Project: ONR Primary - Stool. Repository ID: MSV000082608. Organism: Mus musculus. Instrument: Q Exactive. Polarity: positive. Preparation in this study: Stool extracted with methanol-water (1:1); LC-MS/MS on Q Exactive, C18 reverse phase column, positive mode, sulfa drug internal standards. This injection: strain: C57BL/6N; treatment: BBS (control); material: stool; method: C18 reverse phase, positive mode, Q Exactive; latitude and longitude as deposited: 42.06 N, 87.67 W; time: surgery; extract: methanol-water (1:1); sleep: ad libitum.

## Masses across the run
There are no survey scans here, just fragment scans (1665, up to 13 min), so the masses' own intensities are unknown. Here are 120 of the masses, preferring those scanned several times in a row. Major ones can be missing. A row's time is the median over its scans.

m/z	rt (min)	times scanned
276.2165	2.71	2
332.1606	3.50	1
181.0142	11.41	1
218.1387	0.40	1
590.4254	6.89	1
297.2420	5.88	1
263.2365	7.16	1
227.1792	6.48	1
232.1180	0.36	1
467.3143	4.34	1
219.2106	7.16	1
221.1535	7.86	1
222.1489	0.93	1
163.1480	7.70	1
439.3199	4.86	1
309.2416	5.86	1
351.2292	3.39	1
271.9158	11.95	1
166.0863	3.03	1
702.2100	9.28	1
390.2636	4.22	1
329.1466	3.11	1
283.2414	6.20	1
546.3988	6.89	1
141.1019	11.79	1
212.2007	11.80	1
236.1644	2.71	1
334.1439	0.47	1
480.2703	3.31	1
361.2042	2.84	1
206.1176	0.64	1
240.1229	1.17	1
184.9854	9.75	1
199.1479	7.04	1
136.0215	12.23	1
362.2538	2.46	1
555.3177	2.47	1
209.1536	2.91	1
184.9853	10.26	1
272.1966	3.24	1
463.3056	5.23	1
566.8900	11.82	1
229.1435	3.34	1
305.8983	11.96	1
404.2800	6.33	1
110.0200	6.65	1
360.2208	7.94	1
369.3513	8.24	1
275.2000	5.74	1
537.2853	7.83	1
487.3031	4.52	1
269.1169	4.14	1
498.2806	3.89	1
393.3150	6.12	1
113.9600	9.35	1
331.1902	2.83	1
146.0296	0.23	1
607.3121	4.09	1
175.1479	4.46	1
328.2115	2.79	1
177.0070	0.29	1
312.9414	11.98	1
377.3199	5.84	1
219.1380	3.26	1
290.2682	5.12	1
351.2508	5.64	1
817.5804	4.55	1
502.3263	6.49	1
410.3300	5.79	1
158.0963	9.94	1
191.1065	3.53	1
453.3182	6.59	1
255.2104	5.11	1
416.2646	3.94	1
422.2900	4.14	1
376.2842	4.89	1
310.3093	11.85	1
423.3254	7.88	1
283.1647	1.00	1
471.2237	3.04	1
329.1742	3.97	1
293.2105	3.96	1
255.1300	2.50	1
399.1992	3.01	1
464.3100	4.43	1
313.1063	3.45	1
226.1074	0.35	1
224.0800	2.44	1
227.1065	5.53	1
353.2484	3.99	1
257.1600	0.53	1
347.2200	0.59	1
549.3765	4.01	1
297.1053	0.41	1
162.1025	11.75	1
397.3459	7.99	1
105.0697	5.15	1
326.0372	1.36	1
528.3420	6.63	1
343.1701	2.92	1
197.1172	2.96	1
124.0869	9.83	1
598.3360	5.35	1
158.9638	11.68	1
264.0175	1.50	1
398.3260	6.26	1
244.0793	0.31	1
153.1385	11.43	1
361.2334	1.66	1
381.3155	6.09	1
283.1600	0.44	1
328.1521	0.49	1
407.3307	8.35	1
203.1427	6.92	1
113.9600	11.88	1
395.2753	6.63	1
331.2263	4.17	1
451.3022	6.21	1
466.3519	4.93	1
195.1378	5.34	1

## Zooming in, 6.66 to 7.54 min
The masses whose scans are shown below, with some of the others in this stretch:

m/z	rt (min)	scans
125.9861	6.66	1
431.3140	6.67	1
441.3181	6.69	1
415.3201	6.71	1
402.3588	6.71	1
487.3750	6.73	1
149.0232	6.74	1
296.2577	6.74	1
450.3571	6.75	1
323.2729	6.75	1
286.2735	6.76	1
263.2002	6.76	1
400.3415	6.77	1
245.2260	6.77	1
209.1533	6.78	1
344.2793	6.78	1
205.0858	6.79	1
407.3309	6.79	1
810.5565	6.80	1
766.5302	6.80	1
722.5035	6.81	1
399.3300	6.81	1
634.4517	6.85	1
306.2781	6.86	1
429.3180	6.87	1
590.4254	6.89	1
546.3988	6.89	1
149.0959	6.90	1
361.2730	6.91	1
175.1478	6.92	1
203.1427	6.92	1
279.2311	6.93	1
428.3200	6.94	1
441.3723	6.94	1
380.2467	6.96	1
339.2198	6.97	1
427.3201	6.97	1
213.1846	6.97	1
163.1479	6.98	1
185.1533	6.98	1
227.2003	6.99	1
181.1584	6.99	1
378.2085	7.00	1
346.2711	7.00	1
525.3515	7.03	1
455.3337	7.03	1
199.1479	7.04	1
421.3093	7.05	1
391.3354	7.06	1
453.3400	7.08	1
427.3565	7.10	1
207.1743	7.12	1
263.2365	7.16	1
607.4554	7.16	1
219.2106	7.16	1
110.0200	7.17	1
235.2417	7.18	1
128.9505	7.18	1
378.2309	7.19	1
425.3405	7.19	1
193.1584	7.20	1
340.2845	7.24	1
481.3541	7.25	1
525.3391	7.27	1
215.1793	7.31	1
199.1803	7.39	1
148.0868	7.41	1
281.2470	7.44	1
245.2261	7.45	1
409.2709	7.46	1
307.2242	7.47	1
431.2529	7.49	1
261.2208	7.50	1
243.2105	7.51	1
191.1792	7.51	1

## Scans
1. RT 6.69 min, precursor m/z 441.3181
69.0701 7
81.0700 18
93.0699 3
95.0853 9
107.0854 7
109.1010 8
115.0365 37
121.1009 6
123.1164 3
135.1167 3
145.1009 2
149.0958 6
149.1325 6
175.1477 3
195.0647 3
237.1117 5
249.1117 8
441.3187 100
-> By mass alone: 149.1325 C11H17+, 149.0958 C10H13O+, 145.1009 C11H13+, 135.1167 C10H15+, 123.1164 C9H15+, 121.1009 C9H13+, 109.1010 C8H13+, 107.0854 C8H11+, 95.0853 C7H11+, 93.0699 C7H9+, 81.0700 C6H9+, 69.0701 C5H9+. No confident formula. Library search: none.

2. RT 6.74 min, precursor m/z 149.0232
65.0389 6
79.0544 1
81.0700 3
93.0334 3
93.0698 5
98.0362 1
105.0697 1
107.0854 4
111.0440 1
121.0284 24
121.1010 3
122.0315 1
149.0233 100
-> Ion formula C8H5O3+; adduct and structure open. Possibly formed in the source. Estimated probability 1.00.
Annotated peaks:
65.0389 = C5H5+ (C3O3 lost)
93.0334 = C6H5O+ (C2O2 lost)
121.0284 = C7H5O2+ (CO lost)
149.0233 = C8H5O3+ (precursor)

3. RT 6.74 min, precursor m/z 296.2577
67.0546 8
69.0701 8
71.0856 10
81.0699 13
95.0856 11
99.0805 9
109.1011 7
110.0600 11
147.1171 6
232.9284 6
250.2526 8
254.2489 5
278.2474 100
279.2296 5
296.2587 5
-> Ion formula C18H34NO2+; adduct and structure open. Estimated probability 0.99.
Annotated peaks:
67.0546 = C5H7+
69.0701 = C5H9+
71.0856 = C5H11+
81.0699 = C6H9+
95.0856 = C7H11+
99.0805 = C6H11O+
109.1011 = C8H13+
110.0600 = C6H8NO+
147.1171 = C11H15+
250.2526 = C17H32N+ (CH2O2 lost)
278.2474 = C18H32NO+ (H2O lost)
296.2587 = C18H34NO2+ (precursor)

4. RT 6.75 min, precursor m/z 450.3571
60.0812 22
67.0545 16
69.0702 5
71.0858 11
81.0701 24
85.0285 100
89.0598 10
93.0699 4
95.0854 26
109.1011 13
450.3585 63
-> Ion formula C27H48NO4+; adduct and structure open. Estimated probability 1.00. Likely class: Fatty Acyls.
Annotated peaks:
60.0812 = C3H10N+
67.0545 = C5H7+
69.0702 = C5H9+
71.0858 = C5H11+
81.0701 = C6H9+
85.0285 = C4H5O2+
93.0699 = C7H9+
95.0854 = C7H11+
109.1011 = C8H13+
450.3585 = C27H48NO4+ (precursor)

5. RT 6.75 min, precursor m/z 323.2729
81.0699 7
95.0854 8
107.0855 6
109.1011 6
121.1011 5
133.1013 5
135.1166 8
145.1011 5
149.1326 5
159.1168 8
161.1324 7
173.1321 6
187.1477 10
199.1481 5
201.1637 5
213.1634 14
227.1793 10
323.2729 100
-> Ion formula C24H35+; adduct and structure open. Estimated probability 0.94.
Annotated peaks:
81.0699 = C6H9+
95.0854 = C7H11+
107.0855 = C8H11+
109.1011 = C8H13+
121.1011 = C9H13+
133.1013 = C10H13+
135.1166 = C10H15+
145.1011 = C11H13+
149.1326 = C11H17+
159.1168 = C12H15+
161.1324 = C12H17+
173.1321 = C13H17+
187.1477 = C14H19+
199.1481 = C15H19+
201.1637 = C15H21+
213.1634 = C16H21+
227.1793 = C17H23+ (C7H12 lost)
323.2729 = C24H35+ (precursor)

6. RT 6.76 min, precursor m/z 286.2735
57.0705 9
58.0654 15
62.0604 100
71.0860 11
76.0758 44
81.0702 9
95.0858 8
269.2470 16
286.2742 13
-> Lipid: NAE 15:0 (C17H35NO2, [M+H]+).
Annotated peaks:
57.0705 = C4H9+
58.0654 = C3H8N+
62.0604 = C2H8NO+
71.0860 = C5H11+
76.0758 = C3H10NO+
81.0702 = C6H9+
95.0858 = C7H11+
269.2470 = C17H33O2+ (NH3 lost)
286.2742 = C17H36NO2+ (precursor)

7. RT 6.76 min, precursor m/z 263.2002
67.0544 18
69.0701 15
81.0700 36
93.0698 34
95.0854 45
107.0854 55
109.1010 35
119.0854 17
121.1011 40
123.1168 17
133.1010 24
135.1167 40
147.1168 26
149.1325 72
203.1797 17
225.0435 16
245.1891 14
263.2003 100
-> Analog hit: b-Caryophyllene oxide | C=C1CCC2OC2(C)CCC2C1CC2(C)C | [M+H]+ | delta +42.0106 | +C2H2O. (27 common, 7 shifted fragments) Formula C17H26O2, [M+H]+. Likely change: an acetyl group added. The scaffold is a hypothesis.
Annotated peaks:
67.0544 = C5H7+
69.0701 = C5H9+
81.0700 = C6H9+
93.0698 = C7H9+
95.0854 = C7H11+
107.0854 = C8H11+
109.1010 = C8H13+
119.0854 = C9H11+
121.1011 = C9H13+
123.1168 = C9H15+
133.1010 = C10H13+
135.1167 = C10H15+
147.1168 = C11H15+
149.1325 = C11H17+
203.1797 = C15H23+ (C2H4O2 lost)
245.1891 = C17H25O+ (H2O lost)
263.2003 = C17H27O2+ (precursor)

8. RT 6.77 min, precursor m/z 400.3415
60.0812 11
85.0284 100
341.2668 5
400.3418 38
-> Ion formula C23H46NO4+; adduct and structure open. Estimated probability 1.00. Likely class: Fatty Acyls.
Annotated peaks:
60.0812 = C3H10N+
85.0284 = C4H5O2+
400.3418 = C23H46NO4+ (precursor)

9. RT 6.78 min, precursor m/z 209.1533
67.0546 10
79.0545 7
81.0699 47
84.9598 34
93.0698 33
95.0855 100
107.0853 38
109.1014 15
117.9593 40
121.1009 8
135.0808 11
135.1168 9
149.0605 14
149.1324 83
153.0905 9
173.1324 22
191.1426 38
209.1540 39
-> Ion formula C13H21O2+; adduct and structure open. Estimated probability 1.00.
Annotated peaks:
67.0546 = C5H7+
79.0545 = C6H7+
81.0699 = C6H9+
93.0698 = C7H9+
95.0855 = C7H11+
107.0853 = C8H11+
109.1014 = C8H13+
121.1009 = C9H13+ (C4H8O2 lost)
135.0808 = C9H11O+ (C4H10O lost)
135.1168 = C10H15+ (C3H6O2 lost)
149.1324 = C11H17+ (C2H4O2 lost)
153.0905 = C9H13O2+ (C4H8 lost)
173.1324 = C13H17+ (2 H2O lost)
191.1426 = C13H19O+ (H2O lost)
209.1540 = C13H21O2+ (precursor)

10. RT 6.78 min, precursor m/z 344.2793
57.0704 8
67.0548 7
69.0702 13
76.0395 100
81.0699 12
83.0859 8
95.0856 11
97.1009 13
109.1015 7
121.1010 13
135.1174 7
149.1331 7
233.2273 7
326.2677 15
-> Ion formula C19H38NO4+; adduct and structure open. Estimated probability 1.00. Likely class: Carboxylic acids and derivatives.
Annotated peaks:
57.0704 = C4H9+
67.0548 = C5H7+
69.0702 = C5H9+
76.0395 = C2H6NO2+
81.0699 = C6H9+
83.0859 = C6H11+
95.0856 = C7H11+
97.1009 = C7H13+
109.1015 = C8H13+
121.1010 = C9H13+
135.1174 = C10H15+
149.1331 = C11H17+
326.2677 = C19H36NO3+ (H2O lost)

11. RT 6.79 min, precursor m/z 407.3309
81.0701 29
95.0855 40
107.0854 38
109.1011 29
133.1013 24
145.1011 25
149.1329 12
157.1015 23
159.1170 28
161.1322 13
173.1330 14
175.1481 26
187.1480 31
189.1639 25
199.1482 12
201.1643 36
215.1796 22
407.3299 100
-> Ion formula C29H43O+; adduct and structure open. Estimated probability 0.94. Likely class: Prenol lipids.
Annotated peaks:
81.0701 = C6H9+
95.0855 = C7H11+
107.0854 = C8H11+
109.1011 = C8H13+
133.1013 = C10H13+
145.1011 = C11H13+
149.1329 = C11H17+
157.1015 = C12H13+
159.1170 = C12H15+
161.1322 = C12H17+
173.1330 = C13H17+
175.1481 = C13H19+
187.1480 = C14H19+
189.1639 = C14H21+
199.1482 = C15H19+
201.1643 = C15H21+
215.1796 = C16H23+
407.3299 = C29H43O+ (precursor)

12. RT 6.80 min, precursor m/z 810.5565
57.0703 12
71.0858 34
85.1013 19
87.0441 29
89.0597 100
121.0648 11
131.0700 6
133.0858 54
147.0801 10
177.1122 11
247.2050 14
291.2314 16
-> Ion C41H80NO14+, likely [M+NH4]+ of C41H76O14; structure open. Estimated probability 0.94. Likely class: Phenol ethers.
Annotated peaks:
57.0703 = C4H9+
71.0858 = C5H11+
85.1013 = C6H13+
87.0441 = C4H7O2+
89.0597 = C4H9O2+
121.0648 = C8H9O+
131.0700 = C6H11O3+
133.0858 = C6H13O3+
147.0801 = C10H11O+
177.1122 = C8H17O4+
247.2050 = C17H27O+
291.2314 = C19H31O2+
Candidates for C41H76O14 [M+NH4]+, with the chance of each:
CCCCCCCCCc1ccc(OCCOCCOCCOCCOCCOCCOCCOCCOCCOCCOCCOCCOCCO)cc1 0.46
CCCCCCC(C)(C)c1ccc(OCCOCCOCCOCCOCCOCCOCCOCCOCCOCCOCCOCCOCCO)cc1 0.07
CCC(C)CCC(CC)c1ccc(OCCOCCOCCOCCOCCOCCOCCOCCOCCOCCOCCOCCOCCO)cc1 0.05
CCCCCC(C)(CC)c1ccc(OCCOCCOCCOCCOCCOCCOCCOCCOCCOCCOCCOCCOCCO)cc1 0.04
other 0.38

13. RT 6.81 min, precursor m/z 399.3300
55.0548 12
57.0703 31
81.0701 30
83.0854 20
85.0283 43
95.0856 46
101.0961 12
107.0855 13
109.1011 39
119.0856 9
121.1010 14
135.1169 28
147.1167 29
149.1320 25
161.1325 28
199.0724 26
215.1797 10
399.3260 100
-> By mass alone: 161.1325 C12H17+, 149.1320 C11H17+, 147.1167 C11H15+, 135.1169 C10H15+, 121.1010 C9H13+, 119.0856 C9H11+, 109.1011 C8H13+, 107.0855 C8H11+, 101.0961 C6H13O+, 95.0856 C7H11+, 85.0283 C4H5O2+, 83.0854 C6H11+, 81.0701 C6H9+, 57.0703 C4H9+, 55.0548 C4H7+. No confident formula. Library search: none.

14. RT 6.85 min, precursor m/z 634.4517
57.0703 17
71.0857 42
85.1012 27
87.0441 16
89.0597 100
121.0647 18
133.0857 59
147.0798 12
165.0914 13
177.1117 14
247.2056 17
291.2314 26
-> [M+NH4]+, C33H60O10, CCCCCCCCCc1ccc(OCCOCCOCCOCCOCCOCCOCCOCCOCCO)cc1, Nonoxynol-9 [level 2]. Compound class: Phenol ethers.
Annotated peaks:
57.0703 = C4H9+ from *CCCC
71.0857 = C5H11+ from *CCCCC
85.1012 = C6H13+ from *CCCCCC
87.0441 = C4H7O2+
89.0597 = C4H9O2+ from *CCOCCO
121.0647 = C8H9O+
133.0857 = C6H13O3+ from *CCOCCOCCO
147.0798 = C10H11O+
165.0914 = C10H13O2+
177.1117 = C8H17O4+ from *CCOCCOCCOCCO
247.2056 = C17H27O+ from *CCOc1ccc(CCCCCCCCC)cc1
291.2314 = C19H31O2+ from *CCOCCOc1ccc(CCCCCCCCC)cc1

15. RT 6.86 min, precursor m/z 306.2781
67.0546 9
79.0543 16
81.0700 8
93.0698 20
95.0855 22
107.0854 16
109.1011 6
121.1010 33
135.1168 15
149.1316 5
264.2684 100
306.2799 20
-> Ion formula probably C20H36NO+. A better scan would help confirm this. Estimated probability 0.77.
Annotated peaks:
67.0546 = C5H7+
79.0543 = C6H7+
81.0700 = C6H9+
93.0698 = C7H9+
95.0855 = C7H11+
107.0854 = C8H11+
109.1011 = C8H13+
121.1010 = C9H13+
135.1168 = C10H15+
149.1316 = C11H17+
264.2684 = C18H34N+ (C2H2O lost)
306.2799 = C20H36NO+ (precursor)
Candidates for C20H35NO [M+H]+, with the chance of each:
CNC1CCC2C3CCC4CC(O)CCC4(C)C3CCC12C 0.19
CC12CCC3C(CCC4CC(O)CCC43C)C1CCC2CN 0.06
other 0.75

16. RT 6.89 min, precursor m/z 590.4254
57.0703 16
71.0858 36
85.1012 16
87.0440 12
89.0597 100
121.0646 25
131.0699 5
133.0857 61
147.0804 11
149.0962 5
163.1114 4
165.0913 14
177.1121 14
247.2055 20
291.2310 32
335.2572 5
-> [M+NH4]+ of C31H56O9; a weak lead is CCCCCCCCCc1ccc(OCCOCCOCCOCCOCCOCCOCCOCCO)cc1 or something close to it. Estimated probability 0.52. Likely class: Phenol ethers.
Annotated peaks:
57.0703 = C4H9+
71.0858 = C5H11+
85.1012 = C6H13+
87.0440 = C4H7O2+
121.0646 = C8H9O+
131.0699 = C6H11O3+
147.0804 = C10H11O+
149.0962 = C10H13O+
163.1114 = C11H15O+
165.0913 = C10H13O2+
247.2055 = C17H27O+
291.2310 = C19H31O2+
Candidates for C31H56O9 [M+NH4]+, with the chance of each:
CCCCCCCCCc1ccc(OCCOCCOCCOCCOCCOCCOCCOCCO)cc1 0.30
CCCCCCC(C)(C)c1ccc(OCCOCCOCCOCCOCCOCCOCCOCCO)cc1 0.20
other 0.50

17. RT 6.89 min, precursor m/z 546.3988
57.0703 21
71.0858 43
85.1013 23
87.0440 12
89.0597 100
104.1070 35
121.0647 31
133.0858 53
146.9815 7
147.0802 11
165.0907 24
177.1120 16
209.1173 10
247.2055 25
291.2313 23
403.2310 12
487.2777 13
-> Ion formula C29H56NO8+; adduct and structure open. Estimated probability 1.00. Likely class: Phenol ethers.
Annotated peaks:
57.0703 = C4H9+
71.0858 = C5H11+
85.1013 = C6H13+
87.0440 = C4H7O2+
121.0647 = C8H9O+
147.0802 = C10H11O+
165.0907 = C10H13O2+
209.1173 = C12H17O3+
247.2055 = C17H27O+
291.2313 = C19H31O2+
403.2310 = C20H35O8+

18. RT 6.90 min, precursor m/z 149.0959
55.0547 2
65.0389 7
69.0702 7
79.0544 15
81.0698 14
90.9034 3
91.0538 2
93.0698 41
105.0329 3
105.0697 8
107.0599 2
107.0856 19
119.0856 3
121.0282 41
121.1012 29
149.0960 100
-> Ion formula C10H13O+; adduct and structure open. Estimated probability 1.00.
Annotated peaks:
55.0547 = C4H7+ (C6H6O lost)
65.0389 = C5H5+ (C5H8O lost)
69.0702 = C5H9+ (C5H4O lost)
79.0544 = C6H7+ (C4H6O lost)
81.0698 = C6H9+ (C4H4O lost)
91.0538 = C7H7+ (C3H6O lost)
93.0698 = C7H9+ (C3H4O lost)
105.0329 = C7H5O+ (C3H8 lost)
105.0697 = C8H9+ (C2H4O lost)
107.0856 = C8H11+ (C2H2O lost)
119.0856 = C9H11+ (CH2O lost)
121.1012 = C9H13+ (CO lost)
149.0960 = C10H13O+ (precursor)

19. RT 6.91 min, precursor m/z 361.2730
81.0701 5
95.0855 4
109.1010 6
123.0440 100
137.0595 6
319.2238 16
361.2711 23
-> Ion formula probably C23H37O3+. Estimated probability 0.58.
Annotated peaks:
81.0701 = C6H9+
95.0855 = C7H11+
109.1010 = C8H13+
123.0440 = C7H7O2+
137.0595 = C8H9O2+
361.2711 = C23H37O3+ (precursor)

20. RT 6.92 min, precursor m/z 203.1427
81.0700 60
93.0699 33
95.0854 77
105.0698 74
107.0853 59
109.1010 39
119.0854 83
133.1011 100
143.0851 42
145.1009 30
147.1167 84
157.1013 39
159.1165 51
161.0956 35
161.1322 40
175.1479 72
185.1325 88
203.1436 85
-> Ion formula C14H19O+; adduct and structure open. Estimated probability 1.00.
Annotated peaks:
81.0700 = C6H9+
93.0699 = C7H9+
95.0854 = C7H11+
105.0698 = C8H9+ (C6H10O lost)
107.0853 = C8H11+ (C6H8O lost)
109.1010 = C8H13+ (C6H6O lost)
119.0854 = C9H11+ (C5H8O lost)
133.1011 = C10H13+ (C4H6O lost)
143.0851 = C11H11+ (C3H8O lost)
145.1009 = C11H13+ (C3H6O lost)
147.1167 = C11H15+ (C3H4O lost)
157.1013 = C12H13+ (C2H6O lost)
159.1165 = C12H15+ (C2H4O lost)
161.0956 = C11H13O+ (C3H6 lost)
161.1322 = C12H17+ (C2H2O lost)
175.1479 = C13H19+ (CO lost)
185.1325 = C14H17+ (H2O lost)
203.1436 = C14H19O+ (precursor)

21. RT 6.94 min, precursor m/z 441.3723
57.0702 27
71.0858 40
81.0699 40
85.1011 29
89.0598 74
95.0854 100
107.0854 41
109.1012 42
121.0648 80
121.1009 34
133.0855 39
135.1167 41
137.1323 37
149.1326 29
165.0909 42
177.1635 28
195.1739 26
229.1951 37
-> Ion formula C30H49O2+; adduct and structure open. Estimated probability 1.00. Likely class: Prenol lipids.
Annotated peaks:
57.0702 = C4H9+
71.0858 = C5H11+
81.0699 = C6H9+
85.1011 = C6H13+
95.0854 = C7H11+
107.0854 = C8H11+
109.1012 = C8H13+
121.0648 = C8H9O+
121.1009 = C9H13+
135.1167 = C10H15+
137.1323 = C10H17+
149.1326 = C11H17+
165.0909 = C10H13O2+
177.1635 = C13H21+
195.1739 = C13H23O+
229.1951 = C17H25+
Candidates for C30H48O2 [M+H]+, with the chance of each:
allobetulone, CC1(C)CCC23CCC4(C)C(CCC5C6(C)CCC(=O)C(C)(C)C6CCC54C)C2C1OC3 0.08
Betulinaldehyde, C=C(C)C1CCC2(C=O)CCC3(C)C(CCC4C5(C)CCC(O)C(C)(C)C5CCC43C)C12 0.04
CC1(C)CCC23CCC4(C)C(CCC5C6(C)C(=O)CCC(C)(C)C6CCC54C)C2C1OC3 0.04
C=C(C=O)C1CCC2(C)CCC3(C)C(CCC4C5(C)CCC(O)C(C)(C)C5CCC43C)C12 0.03
other 0.81

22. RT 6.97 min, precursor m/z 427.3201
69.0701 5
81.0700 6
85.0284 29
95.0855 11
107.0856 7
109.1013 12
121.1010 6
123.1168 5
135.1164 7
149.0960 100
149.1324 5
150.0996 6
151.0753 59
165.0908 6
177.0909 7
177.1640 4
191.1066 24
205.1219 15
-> Ion formula C28H43O3+; adduct and structure open. Estimated probability 1.00. Likely class: Prenol lipids.
Annotated peaks:
69.0701 = C5H9+
81.0700 = C6H9+
85.0284 = C4H5O2+
95.0855 = C7H11+
107.0856 = C8H11+
109.1013 = C8H13+
121.1010 = C9H13+
123.1168 = C9H15+
135.1164 = C10H15+
149.0960 = C10H13O+
149.1324 = C11H17+
151.0753 = C9H11O2+
165.0908 = C10H13O2+
177.0909 = C11H13O2+
177.1640 = C13H21+
191.1066 = C12H15O2+
205.1219 = C13H17O2+

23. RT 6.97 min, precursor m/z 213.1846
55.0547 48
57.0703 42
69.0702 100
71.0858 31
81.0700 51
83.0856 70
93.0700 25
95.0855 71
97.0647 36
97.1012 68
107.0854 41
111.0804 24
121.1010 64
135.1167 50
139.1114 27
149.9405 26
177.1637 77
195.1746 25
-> Ion formula C13H25O2+; adduct and structure open. Estimated probability 1.00.
Annotated peaks:
55.0547 = C4H7+
57.0703 = C4H9+
69.0702 = C5H9+
71.0858 = C5H11+
81.0700 = C6H9+
83.0856 = C6H11+
93.0700 = C7H9+
95.0855 = C7H11+
97.0647 = C6H9O+
97.1012 = C7H13+
107.0854 = C8H11+
111.0804 = C7H11O+
135.1167 = C10H15+
139.1114 = C9H15O+ (C4H10O lost)
177.1637 = C13H21+ (2 H2O lost)
195.1746 = C13H23O+ (H2O lost)
Candidates, with the chance of each:
13-Hydroxytridecanoic acid, O=C(O)CCCCCCCCCCCCO as [M+H-H2O]+ 0.04
delta-Tridecalactone, CCCCCCCCC1CCCC(=O)O1 as [M+H]+ 0.04
8-hydroxytridecanoic acid, CCCCCC(O)CCCCCCC(=O)O as [M+H-H2O]+ 0.03
other 0.89

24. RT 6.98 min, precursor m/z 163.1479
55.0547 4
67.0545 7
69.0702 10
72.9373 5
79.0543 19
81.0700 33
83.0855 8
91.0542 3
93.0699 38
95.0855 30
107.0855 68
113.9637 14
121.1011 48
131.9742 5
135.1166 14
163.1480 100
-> Ion formula C12H19+; adduct and structure open. Estimated probability 0.99.
Annotated peaks:
55.0547 = C4H7+
67.0545 = C5H7+ (C7H12 lost)
69.0702 = C5H9+ (C7H10 lost)
79.0543 = C6H7+ (C6H12 lost)
81.0700 = C6H9+ (C6H10 lost)
83.0855 = C6H11+ (C6H8 lost)
91.0542 = C7H7+ (C5H12 lost)
93.0699 = C7H9+ (C5H10 lost)
95.0855 = C7H11+ (C5H8 lost)
107.0855 = C8H11+ (C4H8 lost)
121.1011 = C9H13+ (C3H6 lost)
135.1166 = C10H15+ (C2H4 lost)
163.1480 = C12H19+ (precursor)

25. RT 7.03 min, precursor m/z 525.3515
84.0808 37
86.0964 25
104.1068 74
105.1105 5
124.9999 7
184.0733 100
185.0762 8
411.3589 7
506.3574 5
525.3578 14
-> By mass alone: 104.1068 C5H14NO+, 86.0964 C5H12N+, 84.0808 C5H10N+. Commonly read as 104.1068 (choline), 84.0808 (lysine or pipecolate immonium), though other structures fit. No confident formula. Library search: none.

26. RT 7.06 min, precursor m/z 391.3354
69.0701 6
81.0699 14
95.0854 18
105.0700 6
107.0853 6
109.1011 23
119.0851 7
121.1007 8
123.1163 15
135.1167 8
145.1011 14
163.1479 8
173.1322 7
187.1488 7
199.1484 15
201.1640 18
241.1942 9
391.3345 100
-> Ion formula probably C29H43+. Estimated probability 0.74.
Annotated peaks:
69.0701 = C5H9+
81.0699 = C6H9+
95.0854 = C7H11+
105.0700 = C8H9+
107.0853 = C8H11+
109.1011 = C8H13+
119.0851 = C9H11+
121.1007 = C9H13+
123.1163 = C9H15+
135.1167 = C10H15+
145.1011 = C11H13+
163.1479 = C12H19+
173.1322 = C13H17+
187.1488 = C14H19+
199.1484 = C15H19+
201.1640 = C15H21+
241.1942 = C18H25+
391.3345 = C29H43+ (precursor)

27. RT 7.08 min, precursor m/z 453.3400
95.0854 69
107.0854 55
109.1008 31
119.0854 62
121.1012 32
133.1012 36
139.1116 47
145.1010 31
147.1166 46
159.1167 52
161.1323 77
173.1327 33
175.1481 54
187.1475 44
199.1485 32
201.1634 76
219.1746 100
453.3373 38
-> By mass alone: 173.1327 C13H17+, 161.1323 C12H17+, 159.1167 C12H15+, 147.1166 C11H15+, 145.1010 C11H13+, 139.1116 C9H15O+, 133.1012 C10H13+, 121.1012 C9H13+, 119.0854 C9H11+, 109.1008 C8H13+, 107.0854 C8H11+, 95.0854 C7H11+. Ranked ion formulas (unconfirmed): C27H49O3S+, score 0.19; C23H49O8+, score 0.09. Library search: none.

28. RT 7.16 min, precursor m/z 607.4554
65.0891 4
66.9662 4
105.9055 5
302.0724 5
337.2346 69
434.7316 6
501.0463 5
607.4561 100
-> Ion formula probably C34H64NaO7+.
Annotated peaks:
337.2346 = C18H34NaO4+
607.4561 = C34H64NaO7+ (precursor)

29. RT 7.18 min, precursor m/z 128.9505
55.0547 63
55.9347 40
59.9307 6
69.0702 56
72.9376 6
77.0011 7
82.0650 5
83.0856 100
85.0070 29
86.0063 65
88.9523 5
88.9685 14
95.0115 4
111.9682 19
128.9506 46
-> Likely inorganic or metal-containing ion. A better scan would help confirm this. Estimated probability 0.78.

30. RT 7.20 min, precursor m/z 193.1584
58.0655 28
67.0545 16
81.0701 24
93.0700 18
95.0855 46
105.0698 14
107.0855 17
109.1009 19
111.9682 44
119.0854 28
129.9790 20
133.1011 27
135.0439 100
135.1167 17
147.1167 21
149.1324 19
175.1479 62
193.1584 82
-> Ion C13H21O+, likely [M+H]+ of C13H20O; structure open. Estimated probability 0.79.
Annotated peaks:
67.0545 = C5H7+
81.0701 = C6H9+
93.0700 = C7H9+
95.0855 = C7H11+ (C6H10O lost)
105.0698 = C8H9+ (C5H12O lost)
107.0855 = C8H11+ (C5H10O lost)
109.1009 = C8H13+ (C5H8O lost)
119.0854 = C9H11+ (C4H10O lost)
133.1011 = C10H13+ (C3H8O lost)
135.1167 = C10H15+ (C3H6O lost)
147.1167 = C11H15+ (C2H6O lost)
149.1324 = C11H17+ (C2H4O lost)
175.1479 = C13H19+ (H2O lost)
193.1584 = C13H21O+ (precursor)

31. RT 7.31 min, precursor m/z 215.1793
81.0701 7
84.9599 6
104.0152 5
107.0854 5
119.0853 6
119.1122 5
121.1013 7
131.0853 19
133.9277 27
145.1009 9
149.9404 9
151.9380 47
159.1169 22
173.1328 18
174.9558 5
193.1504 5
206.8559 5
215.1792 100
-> Ion formula C16H23+; adduct and structure open. A better scan would help confirm this.

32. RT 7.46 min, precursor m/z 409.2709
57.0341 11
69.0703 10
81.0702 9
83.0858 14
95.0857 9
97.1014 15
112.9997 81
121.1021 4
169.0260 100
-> Ion C20H42O6P+, likely [M+H]+ of C20H41O6P; structure open. Estimated probability 0.89.
Annotated peaks:
57.0341 = C3H5O+
69.0703 = C5H9+
81.0702 = C6H9+
83.0858 = C6H11+
95.0857 = C7H11+
97.1014 = C7H13+
112.9997 = CH6O4P+
121.1021 = C9H13+
169.0260 = C4H10O5P+
Candidates for C20H41O6P [M+H]+, with the chance of each:
CCCCCCCCCCCCCCCC1OCC(COP(=O)(O)OC)O1 (in silico) 0.19
other 0.81

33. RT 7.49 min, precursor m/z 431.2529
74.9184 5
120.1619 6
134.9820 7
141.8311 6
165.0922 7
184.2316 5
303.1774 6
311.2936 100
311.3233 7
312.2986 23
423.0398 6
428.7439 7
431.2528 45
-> Comes out with scan 32, and together they fit one molecule, C20H41O6P, as [M+H]+ there and [M+Na]+ here. So this ion is probably C20H41NaO6P+.

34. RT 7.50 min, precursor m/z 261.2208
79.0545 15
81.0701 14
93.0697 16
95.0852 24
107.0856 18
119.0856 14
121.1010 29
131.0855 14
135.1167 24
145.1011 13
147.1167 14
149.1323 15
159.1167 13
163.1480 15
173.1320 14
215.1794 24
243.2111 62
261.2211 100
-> Tentatively the lipid FA 18:3 (C18H30O2, [M+H-H2O]+). Estimated probability 0.53.
Annotated peaks:
79.0545 = C6H7+
81.0701 = C6H9+
93.0697 = C7H9+
95.0852 = C7H11+
107.0856 = C8H11+
119.0856 = C9H11+
121.1010 = C9H13+
131.0855 = C10H11+
135.1167 = C10H15+
145.1011 = C11H13+
147.1167 = C11H15+
149.1323 = C11H17+
159.1167 = C12H15+
163.1480 = C12H19+ (C6H10O lost)
173.1320 = C13H17+ (C5H12O lost)
215.1794 = C16H23+ (C2H6O lost)
243.2111 = C18H27+ (H2O lost)
261.2211 = C18H29O+ (precursor)

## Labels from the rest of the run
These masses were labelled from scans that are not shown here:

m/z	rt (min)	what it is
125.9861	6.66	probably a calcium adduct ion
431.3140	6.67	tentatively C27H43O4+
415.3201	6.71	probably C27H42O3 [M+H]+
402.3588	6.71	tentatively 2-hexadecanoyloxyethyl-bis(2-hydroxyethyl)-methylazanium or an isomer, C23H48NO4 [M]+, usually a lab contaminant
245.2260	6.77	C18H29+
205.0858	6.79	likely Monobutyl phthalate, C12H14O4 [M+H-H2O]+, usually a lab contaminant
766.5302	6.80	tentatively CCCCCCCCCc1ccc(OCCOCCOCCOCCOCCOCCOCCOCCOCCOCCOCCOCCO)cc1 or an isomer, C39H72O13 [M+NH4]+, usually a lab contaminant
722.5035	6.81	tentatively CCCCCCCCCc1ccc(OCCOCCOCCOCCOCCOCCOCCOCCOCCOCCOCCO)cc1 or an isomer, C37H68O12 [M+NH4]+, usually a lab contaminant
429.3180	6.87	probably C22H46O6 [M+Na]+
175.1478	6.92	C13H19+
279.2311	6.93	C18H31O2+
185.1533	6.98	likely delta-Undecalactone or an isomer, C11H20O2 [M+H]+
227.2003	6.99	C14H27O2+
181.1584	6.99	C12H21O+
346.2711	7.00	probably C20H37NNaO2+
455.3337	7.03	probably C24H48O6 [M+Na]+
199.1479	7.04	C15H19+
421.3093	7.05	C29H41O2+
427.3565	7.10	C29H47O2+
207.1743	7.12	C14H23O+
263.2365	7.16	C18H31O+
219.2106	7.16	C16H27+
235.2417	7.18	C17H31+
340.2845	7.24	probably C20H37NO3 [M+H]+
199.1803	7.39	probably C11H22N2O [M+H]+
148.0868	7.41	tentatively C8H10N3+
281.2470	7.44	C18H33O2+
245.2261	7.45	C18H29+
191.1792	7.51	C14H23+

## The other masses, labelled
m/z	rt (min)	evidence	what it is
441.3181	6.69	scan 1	no label
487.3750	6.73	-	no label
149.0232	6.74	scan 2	C8H5O3+
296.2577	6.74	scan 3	C18H34NO2+
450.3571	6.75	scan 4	C27H48NO4+
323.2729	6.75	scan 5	C24H35+
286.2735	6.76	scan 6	NAE 15:0, C17H35NO2 [M+H]+
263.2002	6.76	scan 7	probably C17H26O2 [M+H]+
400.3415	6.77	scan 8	C23H46NO4+
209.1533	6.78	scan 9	C13H21O2+
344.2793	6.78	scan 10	C19H38NO4+
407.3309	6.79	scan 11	C29H43O+
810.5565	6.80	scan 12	probably C41H76O14 [M+NH4]+, in a PEG-type series, so probably a contaminant
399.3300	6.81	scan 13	no label
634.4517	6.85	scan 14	putatively Nonoxynol-9, C33H60O10 [M+NH4]+, usually a lab contaminant
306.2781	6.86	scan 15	tentatively C20H36NO+
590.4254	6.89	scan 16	tentatively CCCCCCCCCc1ccc(OCCOCCOCCOCCOCCOCCOCCOCCO)cc1 or an isomer, C31H56O9 [M+NH4]+, usually a lab contaminant
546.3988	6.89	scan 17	C29H56NO8+, in a PEG-type series, so probably a contaminant
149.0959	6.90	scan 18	C10H13O+
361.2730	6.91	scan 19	tentatively C23H37O3+
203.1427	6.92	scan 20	C14H19O+
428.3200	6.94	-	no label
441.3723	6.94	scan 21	C30H49O2+
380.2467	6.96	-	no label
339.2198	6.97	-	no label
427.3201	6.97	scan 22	C28H43O3+
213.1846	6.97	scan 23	C13H25O2+
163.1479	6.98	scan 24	C12H19+
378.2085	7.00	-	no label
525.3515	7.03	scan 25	no label
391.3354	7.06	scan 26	tentatively C29H43+
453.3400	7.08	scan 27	no label
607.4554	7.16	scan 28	tentatively C34H64NaO7+
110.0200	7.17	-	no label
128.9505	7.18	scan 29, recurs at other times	probably an inorganic or metal-containing ion (perhaps background, or a peak's tail)
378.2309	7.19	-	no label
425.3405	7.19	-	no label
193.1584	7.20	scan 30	probably C13H20O [M+H]+
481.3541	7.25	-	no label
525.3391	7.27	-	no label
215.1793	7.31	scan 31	probably C16H23+
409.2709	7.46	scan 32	probably C20H41O6P [M+H]+
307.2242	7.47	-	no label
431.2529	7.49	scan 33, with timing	probably [M+Na]+ of the molecule that gives 409.2709 (C20H41O6P)
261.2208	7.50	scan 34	tentatively FA 18:3, C18H30O2 [M+H-H2O]+
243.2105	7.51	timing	probably [M+H-2H2O]+ of the molecule that gives 261.2208 (tentatively FA 18:3)

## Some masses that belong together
- At 7.46 min, 2 masses probably come from one molecule, C20H41O6P: 409.2709 [M+H]+ and 431.2529 [M+Na]+.
- At 7.50 min, 2 masses probably come from one molecule, tentatively FA 18:3 (C18H30O2): 261.2208 [M+H-H2O]+ and 243.2105 [M+H-2H2O]+.